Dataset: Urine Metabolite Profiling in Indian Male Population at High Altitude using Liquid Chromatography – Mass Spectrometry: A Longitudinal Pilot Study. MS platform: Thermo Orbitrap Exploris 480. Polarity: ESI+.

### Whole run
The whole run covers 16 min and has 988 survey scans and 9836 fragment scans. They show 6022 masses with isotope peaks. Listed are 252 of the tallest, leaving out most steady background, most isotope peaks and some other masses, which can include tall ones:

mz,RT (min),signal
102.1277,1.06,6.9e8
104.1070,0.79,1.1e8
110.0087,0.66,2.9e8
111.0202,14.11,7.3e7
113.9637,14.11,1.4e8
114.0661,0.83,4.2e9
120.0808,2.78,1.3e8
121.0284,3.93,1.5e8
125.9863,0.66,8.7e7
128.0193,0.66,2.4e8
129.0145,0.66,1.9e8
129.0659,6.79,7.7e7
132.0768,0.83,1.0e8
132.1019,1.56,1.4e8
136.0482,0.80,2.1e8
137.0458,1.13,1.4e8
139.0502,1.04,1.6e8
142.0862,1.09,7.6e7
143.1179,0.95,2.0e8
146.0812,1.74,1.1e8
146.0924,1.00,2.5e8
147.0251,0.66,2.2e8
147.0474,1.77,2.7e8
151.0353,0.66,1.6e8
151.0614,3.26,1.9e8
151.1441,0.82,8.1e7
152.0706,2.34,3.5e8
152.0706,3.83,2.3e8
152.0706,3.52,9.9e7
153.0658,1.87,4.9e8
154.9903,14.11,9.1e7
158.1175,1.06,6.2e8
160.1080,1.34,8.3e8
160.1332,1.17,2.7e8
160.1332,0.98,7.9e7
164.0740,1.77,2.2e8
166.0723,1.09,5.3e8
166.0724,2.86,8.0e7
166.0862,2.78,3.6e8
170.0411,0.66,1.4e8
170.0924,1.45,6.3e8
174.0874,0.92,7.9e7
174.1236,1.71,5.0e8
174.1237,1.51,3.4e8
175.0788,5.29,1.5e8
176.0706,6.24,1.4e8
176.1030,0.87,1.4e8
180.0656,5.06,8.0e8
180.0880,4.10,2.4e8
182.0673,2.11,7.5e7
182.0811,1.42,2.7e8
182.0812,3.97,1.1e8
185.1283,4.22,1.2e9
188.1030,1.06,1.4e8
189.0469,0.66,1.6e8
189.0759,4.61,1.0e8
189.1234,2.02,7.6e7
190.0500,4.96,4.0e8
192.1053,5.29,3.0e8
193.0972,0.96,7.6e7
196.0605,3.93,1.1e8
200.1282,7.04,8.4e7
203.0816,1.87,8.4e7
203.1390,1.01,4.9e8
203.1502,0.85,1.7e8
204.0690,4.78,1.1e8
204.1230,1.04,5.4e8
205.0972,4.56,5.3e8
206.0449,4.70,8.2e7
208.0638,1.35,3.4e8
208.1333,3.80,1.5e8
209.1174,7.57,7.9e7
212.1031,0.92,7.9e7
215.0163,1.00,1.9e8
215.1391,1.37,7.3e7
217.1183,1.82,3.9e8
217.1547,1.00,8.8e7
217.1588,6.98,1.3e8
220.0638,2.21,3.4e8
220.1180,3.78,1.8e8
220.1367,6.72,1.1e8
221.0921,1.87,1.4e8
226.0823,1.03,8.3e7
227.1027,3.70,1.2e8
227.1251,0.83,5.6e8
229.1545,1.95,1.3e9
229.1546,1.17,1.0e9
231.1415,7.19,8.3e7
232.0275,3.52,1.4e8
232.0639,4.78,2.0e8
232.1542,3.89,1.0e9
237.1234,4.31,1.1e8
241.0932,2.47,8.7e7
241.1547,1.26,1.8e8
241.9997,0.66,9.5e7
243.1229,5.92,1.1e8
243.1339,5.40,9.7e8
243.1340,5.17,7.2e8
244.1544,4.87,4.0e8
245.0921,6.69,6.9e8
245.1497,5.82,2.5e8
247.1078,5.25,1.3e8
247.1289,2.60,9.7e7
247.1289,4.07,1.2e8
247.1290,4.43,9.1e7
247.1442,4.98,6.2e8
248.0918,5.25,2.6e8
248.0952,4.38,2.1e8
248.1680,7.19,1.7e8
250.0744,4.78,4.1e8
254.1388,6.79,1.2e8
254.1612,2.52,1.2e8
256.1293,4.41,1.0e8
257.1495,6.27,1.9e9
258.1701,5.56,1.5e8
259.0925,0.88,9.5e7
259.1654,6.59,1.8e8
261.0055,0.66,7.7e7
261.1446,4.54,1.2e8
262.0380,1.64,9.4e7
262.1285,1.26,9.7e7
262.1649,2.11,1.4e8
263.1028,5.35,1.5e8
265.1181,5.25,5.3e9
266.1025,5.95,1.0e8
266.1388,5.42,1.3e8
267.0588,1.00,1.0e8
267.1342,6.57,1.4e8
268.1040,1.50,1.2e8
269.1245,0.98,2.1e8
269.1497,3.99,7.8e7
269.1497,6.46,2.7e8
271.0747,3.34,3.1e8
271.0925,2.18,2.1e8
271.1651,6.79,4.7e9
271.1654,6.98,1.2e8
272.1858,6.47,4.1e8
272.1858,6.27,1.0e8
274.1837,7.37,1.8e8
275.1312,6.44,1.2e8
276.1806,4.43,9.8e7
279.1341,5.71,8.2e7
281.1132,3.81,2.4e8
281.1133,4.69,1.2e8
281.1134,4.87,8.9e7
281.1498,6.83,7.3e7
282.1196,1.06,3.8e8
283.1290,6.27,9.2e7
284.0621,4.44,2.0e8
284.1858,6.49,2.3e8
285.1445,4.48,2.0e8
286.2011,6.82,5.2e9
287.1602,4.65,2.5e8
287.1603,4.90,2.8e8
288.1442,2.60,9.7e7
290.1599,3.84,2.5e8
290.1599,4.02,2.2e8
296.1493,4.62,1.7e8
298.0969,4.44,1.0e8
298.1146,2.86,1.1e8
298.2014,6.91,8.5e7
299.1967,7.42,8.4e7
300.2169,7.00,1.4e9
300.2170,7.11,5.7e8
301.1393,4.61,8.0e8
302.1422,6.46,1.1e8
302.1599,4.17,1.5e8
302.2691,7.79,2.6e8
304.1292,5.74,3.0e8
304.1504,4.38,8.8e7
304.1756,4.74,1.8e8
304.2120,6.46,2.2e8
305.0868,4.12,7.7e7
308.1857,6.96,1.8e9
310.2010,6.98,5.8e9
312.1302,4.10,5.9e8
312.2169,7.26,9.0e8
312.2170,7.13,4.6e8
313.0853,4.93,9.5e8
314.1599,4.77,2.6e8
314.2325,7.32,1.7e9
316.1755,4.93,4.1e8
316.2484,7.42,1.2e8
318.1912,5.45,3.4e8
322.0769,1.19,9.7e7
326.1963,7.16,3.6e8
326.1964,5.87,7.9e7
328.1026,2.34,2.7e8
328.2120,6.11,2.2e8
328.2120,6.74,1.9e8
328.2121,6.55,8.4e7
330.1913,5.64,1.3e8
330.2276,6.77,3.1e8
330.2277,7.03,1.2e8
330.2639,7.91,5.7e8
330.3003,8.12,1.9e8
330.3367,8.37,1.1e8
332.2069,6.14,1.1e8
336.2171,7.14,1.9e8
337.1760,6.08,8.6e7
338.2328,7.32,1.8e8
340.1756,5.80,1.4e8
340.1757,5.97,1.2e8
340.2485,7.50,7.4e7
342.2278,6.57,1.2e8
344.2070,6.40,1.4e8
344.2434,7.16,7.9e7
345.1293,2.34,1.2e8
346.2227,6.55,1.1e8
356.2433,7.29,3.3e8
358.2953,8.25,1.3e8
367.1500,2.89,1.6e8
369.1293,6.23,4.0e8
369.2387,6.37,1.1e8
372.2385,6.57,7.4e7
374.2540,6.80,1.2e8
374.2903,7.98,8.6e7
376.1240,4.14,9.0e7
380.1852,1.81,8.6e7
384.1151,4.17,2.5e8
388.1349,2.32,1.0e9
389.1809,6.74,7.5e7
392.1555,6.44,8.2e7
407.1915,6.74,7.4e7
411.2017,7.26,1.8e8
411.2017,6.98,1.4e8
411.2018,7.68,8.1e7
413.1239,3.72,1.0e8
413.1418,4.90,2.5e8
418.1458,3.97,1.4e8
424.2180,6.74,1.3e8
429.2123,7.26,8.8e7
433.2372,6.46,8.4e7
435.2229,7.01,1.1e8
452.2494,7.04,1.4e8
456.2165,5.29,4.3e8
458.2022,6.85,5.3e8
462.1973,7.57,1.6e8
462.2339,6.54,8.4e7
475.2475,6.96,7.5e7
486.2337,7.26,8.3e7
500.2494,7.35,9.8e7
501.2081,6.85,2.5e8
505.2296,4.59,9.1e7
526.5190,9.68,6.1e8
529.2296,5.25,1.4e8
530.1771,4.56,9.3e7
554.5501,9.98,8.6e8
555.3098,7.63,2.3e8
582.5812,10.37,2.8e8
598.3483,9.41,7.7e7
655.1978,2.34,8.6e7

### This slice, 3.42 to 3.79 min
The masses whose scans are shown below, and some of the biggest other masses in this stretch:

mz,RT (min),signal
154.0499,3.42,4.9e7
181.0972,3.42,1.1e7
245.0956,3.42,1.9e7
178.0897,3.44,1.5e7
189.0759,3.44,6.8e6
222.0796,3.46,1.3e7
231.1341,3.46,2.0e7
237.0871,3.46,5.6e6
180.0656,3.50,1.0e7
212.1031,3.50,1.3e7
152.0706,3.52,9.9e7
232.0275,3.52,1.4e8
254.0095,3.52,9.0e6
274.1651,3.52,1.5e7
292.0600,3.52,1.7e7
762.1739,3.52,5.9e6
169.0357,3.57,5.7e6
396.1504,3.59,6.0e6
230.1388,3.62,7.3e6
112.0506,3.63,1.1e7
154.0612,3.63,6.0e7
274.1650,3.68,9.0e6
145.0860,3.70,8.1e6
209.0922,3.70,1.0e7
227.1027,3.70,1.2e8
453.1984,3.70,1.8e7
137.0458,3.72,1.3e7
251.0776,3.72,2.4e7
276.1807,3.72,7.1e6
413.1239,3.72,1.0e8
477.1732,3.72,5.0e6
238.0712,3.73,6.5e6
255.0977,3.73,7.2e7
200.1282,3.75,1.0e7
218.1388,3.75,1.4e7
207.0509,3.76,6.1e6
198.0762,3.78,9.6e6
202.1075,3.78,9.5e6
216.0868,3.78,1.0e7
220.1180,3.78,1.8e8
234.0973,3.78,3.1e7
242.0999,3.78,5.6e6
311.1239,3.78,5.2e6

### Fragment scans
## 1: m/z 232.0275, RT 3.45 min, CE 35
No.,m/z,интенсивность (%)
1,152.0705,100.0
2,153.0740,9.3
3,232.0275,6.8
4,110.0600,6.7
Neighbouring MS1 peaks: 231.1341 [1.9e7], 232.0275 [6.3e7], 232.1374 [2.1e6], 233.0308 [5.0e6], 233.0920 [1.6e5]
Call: Assigned ions: 152.0705 C8H10NO2+, 110.0600 C6H8NO+. Ion formula C8H10NO5S+; adduct and structure open. Class: Organic sulfuric acids and derivatives.

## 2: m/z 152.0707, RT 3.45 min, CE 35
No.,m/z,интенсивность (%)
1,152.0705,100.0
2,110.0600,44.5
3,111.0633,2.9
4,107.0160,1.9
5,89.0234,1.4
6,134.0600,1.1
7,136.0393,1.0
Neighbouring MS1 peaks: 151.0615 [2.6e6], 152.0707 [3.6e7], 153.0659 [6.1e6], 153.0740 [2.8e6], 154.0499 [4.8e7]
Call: Elutes with scan 1, which has this ion among its fragments, so it may be a piece formed before the scan. Without that clue: Ion formula C8H10NO2+; adduct and structure open. May be an in-source fragment.

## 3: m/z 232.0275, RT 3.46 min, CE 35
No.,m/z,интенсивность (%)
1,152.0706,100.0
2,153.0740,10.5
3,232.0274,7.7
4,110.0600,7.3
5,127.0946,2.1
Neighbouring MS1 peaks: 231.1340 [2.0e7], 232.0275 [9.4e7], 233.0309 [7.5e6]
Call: Peaks explained: 152.0706 C8H10NO2+, 110.0600 C6H8NO+. Ion formula C8H10NO5S+; adduct and structure open. Class: Organic sulfuric acids and derivatives.

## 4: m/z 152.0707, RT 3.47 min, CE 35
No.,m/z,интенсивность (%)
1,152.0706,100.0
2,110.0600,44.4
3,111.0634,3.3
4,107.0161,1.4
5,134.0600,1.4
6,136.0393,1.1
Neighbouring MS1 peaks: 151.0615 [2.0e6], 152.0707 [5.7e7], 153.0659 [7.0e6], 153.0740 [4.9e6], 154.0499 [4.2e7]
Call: Elutes with scan 1, whose fragments include this mass, so it may be a piece broken off in the ion source. Without that clue: Ion formula C8H10NO2+; adduct and structure open. May be an in-source fragment.

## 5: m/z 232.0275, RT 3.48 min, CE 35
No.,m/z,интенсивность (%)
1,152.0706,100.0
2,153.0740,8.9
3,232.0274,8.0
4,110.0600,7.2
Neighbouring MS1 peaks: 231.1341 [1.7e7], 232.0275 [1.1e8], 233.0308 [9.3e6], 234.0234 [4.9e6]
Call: Assigned product ions: 152.0706 C8H10NO2+, 110.0600 C6H8NO+. [M+H]+ of C8H9NO5S: Paracetamol sulfate, CC(=O)Nc1ccc(OS(=O)(=O)O)cc1. Class: Organic sulfuric acids and derivatives.
Structure candidates for C8H9NO5S [M+H]+, most likely first: Paracetamol sulfate, CC(=O)Nc1ccc(OS(=O)(=O)O)cc1: 91% | other: 9%

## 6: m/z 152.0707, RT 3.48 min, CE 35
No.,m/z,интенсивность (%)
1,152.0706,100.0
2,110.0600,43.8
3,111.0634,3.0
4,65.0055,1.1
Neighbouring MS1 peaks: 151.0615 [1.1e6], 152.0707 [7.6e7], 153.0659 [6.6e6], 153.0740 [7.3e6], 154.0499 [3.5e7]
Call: Comes out with scan 5, which has this ion among its fragments, so it may be a piece formed before the scan. Without that clue: Ion formula C8H10NO2+; adduct and structure open. May be an in-source fragment.

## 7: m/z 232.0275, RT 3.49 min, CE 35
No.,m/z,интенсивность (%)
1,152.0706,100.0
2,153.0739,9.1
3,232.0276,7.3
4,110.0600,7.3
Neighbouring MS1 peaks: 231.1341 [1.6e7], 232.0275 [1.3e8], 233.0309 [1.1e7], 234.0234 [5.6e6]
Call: Assigned ions: 152.0706 C8H10NO2+, 110.0600 C6H8NO+. [M+H]+ of C8H9NO5S: Paracetamol sulfate, CC(=O)Nc1ccc(OS(=O)(=O)O)cc1. Class: Organic sulfuric acids and derivatives.
Structure candidates for C8H9NO5S [M+H]+, most likely first: Paracetamol sulfate, CC(=O)Nc1ccc(OS(=O)(=O)O)cc1: 91% | other: 9%

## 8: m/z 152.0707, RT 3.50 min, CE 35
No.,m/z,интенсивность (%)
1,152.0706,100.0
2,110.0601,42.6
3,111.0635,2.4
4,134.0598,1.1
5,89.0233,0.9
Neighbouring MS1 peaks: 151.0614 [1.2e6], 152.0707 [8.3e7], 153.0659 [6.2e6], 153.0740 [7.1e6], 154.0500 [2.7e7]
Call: Elutes with scan 5, whose fragments include this mass, so it may be a piece formed before the scan. Going by this scan only: Ion formula C8H10NO2+; adduct and structure open. May be an in-source fragment.

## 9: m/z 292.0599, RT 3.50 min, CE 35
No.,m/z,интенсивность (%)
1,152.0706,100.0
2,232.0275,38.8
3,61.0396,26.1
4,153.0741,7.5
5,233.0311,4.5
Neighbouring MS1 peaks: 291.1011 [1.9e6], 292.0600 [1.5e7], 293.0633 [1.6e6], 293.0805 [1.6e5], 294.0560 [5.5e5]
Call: Peaks explained: 232.0275 C8H10NO5S+, 152.0706 C8H10NO2+. Tentative composition C9H14N3O6S+.

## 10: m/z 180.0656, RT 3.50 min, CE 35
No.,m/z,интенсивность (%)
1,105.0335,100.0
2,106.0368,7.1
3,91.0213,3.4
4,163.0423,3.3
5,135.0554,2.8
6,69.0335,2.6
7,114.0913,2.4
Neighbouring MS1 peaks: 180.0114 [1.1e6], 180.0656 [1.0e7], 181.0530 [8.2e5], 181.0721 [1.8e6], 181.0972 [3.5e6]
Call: Ion formula C9H10NO3+; adduct and structure open. Class: Benzene and substituted derivatives.

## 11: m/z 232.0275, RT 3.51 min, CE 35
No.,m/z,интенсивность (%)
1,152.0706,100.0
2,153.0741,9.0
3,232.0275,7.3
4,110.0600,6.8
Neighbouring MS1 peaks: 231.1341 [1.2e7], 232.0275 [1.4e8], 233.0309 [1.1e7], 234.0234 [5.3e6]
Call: Peaks explained: 152.0706 C8H10NO2+, 110.0600 C6H8NO+. [M+H]+ of C8H9NO5S: Paracetamol sulfate, CC(=O)Nc1ccc(OS(=O)(=O)O)cc1. Class: Organic sulfuric acids and derivatives.
Structure candidates for C8H9NO5S [M+H]+, most likely first: Paracetamol sulfate, CC(=O)Nc1ccc(OS(=O)(=O)O)cc1: 91% | other: 9%

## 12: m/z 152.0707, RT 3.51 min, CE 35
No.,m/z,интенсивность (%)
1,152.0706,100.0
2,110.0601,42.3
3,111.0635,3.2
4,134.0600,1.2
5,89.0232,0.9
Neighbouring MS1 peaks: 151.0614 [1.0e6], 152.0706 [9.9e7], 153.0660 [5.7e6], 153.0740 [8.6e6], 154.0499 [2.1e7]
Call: Appears at about the same time as scan 5, which has this ion among its fragments, so it may be a piece broken off in the ion source. From this scan alone: Ion formula C8H10NO2+; adduct and structure open. May be an in-source fragment.

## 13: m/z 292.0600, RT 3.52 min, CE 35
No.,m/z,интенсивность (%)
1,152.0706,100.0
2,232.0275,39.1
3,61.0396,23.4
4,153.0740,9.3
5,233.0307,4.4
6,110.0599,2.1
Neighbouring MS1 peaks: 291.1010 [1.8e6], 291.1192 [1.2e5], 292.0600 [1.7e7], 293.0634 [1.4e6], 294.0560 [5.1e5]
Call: Fragments: 232.0275 C8H10NO5S+, 152.0706 C8H10NO2+. Tentative composition C9H14N3O6S+.

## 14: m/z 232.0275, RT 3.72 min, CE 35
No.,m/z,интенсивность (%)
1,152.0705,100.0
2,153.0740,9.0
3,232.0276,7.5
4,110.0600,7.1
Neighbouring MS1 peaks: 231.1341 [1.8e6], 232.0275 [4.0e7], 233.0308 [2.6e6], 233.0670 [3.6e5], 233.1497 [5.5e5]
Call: Ion formula C8H10NO5S+; adduct and structure open. Class: Organic sulfuric acids and derivatives.

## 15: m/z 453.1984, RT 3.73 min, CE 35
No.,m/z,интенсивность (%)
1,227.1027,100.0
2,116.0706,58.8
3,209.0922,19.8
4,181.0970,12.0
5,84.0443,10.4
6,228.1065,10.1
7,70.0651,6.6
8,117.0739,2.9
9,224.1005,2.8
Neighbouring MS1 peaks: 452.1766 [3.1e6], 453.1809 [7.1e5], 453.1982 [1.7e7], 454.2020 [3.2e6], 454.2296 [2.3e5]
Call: Fragments: 227.1027 C10H15N2O4+, 116.0706 C5H10NO2+. Ion formula C20H29N4O8+; adduct and structure open.

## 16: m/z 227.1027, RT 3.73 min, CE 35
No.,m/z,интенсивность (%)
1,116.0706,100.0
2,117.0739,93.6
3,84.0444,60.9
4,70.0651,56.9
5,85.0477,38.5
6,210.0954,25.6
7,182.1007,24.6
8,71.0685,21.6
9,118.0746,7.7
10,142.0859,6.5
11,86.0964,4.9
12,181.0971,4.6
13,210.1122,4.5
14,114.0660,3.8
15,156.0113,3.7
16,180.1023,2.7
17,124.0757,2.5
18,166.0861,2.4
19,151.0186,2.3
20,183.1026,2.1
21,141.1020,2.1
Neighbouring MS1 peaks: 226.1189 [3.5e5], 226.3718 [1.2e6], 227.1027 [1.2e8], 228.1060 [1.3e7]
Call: Assigned ions: 181.0971 C9H13N2O2+, 142.0859 C7H12NO2+, 116.0706 C5H10NO2+, 86.0964 C5H12N+, 84.0444 C4H6NO+, 70.0651 C4H8N+. Ion C10H15N2O4+, likely [M+H]+ of C10H14N2O4; structure open. Class: Carboxylic acids and derivatives.

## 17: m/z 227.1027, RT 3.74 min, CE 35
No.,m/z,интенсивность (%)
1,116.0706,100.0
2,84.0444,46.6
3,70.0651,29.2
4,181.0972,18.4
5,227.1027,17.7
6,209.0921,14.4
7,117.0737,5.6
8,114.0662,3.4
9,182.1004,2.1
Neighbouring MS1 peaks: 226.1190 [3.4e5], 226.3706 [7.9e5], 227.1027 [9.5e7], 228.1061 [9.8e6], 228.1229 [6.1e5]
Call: Fragment formulas: 116.0706 C5H10NO2+, 84.0444 C4H6NO+. [M+H]+ of PyroGlu-Pro (C10H14N2O4); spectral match. O=C1CCC(C(=O)N2CCCC2C(=O)O)N1. (Carboxylic acids and derivatives)

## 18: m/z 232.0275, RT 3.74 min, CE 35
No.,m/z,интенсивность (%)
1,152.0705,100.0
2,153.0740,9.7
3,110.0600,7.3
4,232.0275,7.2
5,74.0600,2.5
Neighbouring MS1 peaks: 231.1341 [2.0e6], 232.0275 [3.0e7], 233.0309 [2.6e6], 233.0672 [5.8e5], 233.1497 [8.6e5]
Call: Peaks explained: 152.0705 C8H10NO2+, 110.0600 C6H8NO+. Ion formula C8H10NO5S+; adduct and structure open. Class: Organic sulfuric acids and derivatives.

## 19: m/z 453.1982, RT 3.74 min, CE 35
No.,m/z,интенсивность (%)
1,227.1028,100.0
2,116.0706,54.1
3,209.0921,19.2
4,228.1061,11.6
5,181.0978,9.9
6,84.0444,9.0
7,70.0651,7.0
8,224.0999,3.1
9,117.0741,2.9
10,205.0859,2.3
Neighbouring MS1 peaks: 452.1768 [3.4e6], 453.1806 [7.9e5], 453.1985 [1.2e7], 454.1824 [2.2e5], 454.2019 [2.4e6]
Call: Appears at about the same time as scan 17, and together they fit one molecule, C10H14N2O4, as [M+H]+ there and [2M+H]+ here. So this ion is probably C20H29N4O8+.

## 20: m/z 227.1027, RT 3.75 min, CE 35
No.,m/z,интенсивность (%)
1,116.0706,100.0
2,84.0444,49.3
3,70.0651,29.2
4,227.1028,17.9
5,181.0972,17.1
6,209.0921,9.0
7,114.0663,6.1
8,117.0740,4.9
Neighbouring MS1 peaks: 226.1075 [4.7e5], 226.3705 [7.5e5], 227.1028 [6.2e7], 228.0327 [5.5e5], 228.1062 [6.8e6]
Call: Diagnostic: 70.0651 pyrrolinium (proline/pyrrolidine immonium). Putatively PyroGlu-Pro (C10H14N2O4, [M+H]+): C(=O)(C1CCC(=O)N1)N1CCCC1C(=O)O. Class: Organic acids and derivatives > Carboxylic acids and derivatives.

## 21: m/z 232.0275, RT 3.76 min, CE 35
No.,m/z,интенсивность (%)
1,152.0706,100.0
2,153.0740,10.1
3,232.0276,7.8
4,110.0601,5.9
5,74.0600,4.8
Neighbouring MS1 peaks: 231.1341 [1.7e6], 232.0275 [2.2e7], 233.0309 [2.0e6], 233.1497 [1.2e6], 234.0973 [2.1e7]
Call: Fragment formulas: 152.0706 C8H10NO2+, 110.0601 C6H8NO+. [M+H]+ of C8H9NO5S: Paracetamol sulfate, CC(=O)Nc1ccc(OS(=O)(=O)O)cc1. Class: Organic sulfuric acids and derivatives.
Structure candidates for C8H9NO5S [M+H]+, most likely first: Paracetamol sulfate, CC(=O)Nc1ccc(OS(=O)(=O)O)cc1: 91% | other: 9%

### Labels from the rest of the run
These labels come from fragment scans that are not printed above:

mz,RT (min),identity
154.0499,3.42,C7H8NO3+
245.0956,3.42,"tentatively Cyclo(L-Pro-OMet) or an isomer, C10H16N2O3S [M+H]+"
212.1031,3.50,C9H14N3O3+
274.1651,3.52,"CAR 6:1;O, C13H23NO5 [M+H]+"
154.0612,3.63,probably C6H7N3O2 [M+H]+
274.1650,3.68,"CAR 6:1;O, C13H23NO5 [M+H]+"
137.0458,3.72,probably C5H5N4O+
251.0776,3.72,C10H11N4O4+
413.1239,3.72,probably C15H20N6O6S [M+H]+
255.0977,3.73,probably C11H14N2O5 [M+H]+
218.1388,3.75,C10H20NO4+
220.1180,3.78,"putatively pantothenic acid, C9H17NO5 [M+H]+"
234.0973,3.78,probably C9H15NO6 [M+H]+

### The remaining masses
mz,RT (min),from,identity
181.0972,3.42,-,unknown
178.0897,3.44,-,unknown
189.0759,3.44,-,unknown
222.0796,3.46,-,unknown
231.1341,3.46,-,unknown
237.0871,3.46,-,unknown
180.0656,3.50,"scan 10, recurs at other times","C9H10NO3+ (perhaps background, or a peak's tail)"
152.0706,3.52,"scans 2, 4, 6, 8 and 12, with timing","C8H10NO2+, probably an in-source fragment of the molecule that gives 232.0275 (Paracetamol sulfate)"
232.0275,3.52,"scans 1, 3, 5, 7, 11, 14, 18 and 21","Paracetamol sulfate, C8H9NO5S [M+H]+"
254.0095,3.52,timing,probably [M+Na]+ of the molecule that gives 232.0275 (Paracetamol sulfate)
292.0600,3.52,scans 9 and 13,tentatively C9H14N3O6S+
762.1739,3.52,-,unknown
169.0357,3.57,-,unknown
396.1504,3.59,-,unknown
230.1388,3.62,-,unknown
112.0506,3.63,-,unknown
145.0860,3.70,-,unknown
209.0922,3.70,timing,probably [M+H-H2O]+ of the molecule that gives 227.1027 (putatively PyroGlu-Pro)
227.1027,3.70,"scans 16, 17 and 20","putatively PyroGlu-Pro, C10H14N2O4 [M+H]+"
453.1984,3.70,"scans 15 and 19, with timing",probably [2M+H]+ of the molecule that gives 227.1027 (putatively PyroGlu-Pro)
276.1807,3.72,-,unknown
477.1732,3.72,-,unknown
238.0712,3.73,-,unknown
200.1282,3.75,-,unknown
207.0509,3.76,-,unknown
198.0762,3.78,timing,probably [M+H-2H2O]+ of the molecule that gives 234.0973 (C9H15NO6)
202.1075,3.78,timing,probably [M+H-H2O]+ of the molecule that gives 220.1180 (putatively pantothenic acid)
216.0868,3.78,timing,probably [M+H-H2O]+ of the molecule that gives 234.0973 (C9H15NO6)
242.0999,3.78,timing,probably [M+Na]+ of the molecule that gives 220.1180 (putatively pantothenic acid)
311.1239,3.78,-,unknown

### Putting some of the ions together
- At 3.52 min, 3 masses probably come from one molecule, Paracetamol sulfate (C8H9NO5S): 232.0275 [M+H]+, 254.0095 [M+Na]+ and 152.0706 fragment.
- At 3.70 min, 3 masses probably come from one molecule, putatively PyroGlu-Pro (C10H14N2O4): 227.1027 [M+H]+, 209.0922 [M+H-H2O]+ and 453.1984 [2M+H]+.
- At 3.78 min, 3 masses probably come from one molecule, putatively pantothenic acid (C9H17NO5): 220.1180 [M+H]+, 242.0999 [M+Na]+ and 202.1075 [M+H-H2O]+.
- At 3.78 min, 3 masses probably come from one molecule, C9H15NO6: 234.0973 [M+H]+, 216.0868 [M+H-H2O]+ and 198.0762 [M+H-2H2O]+.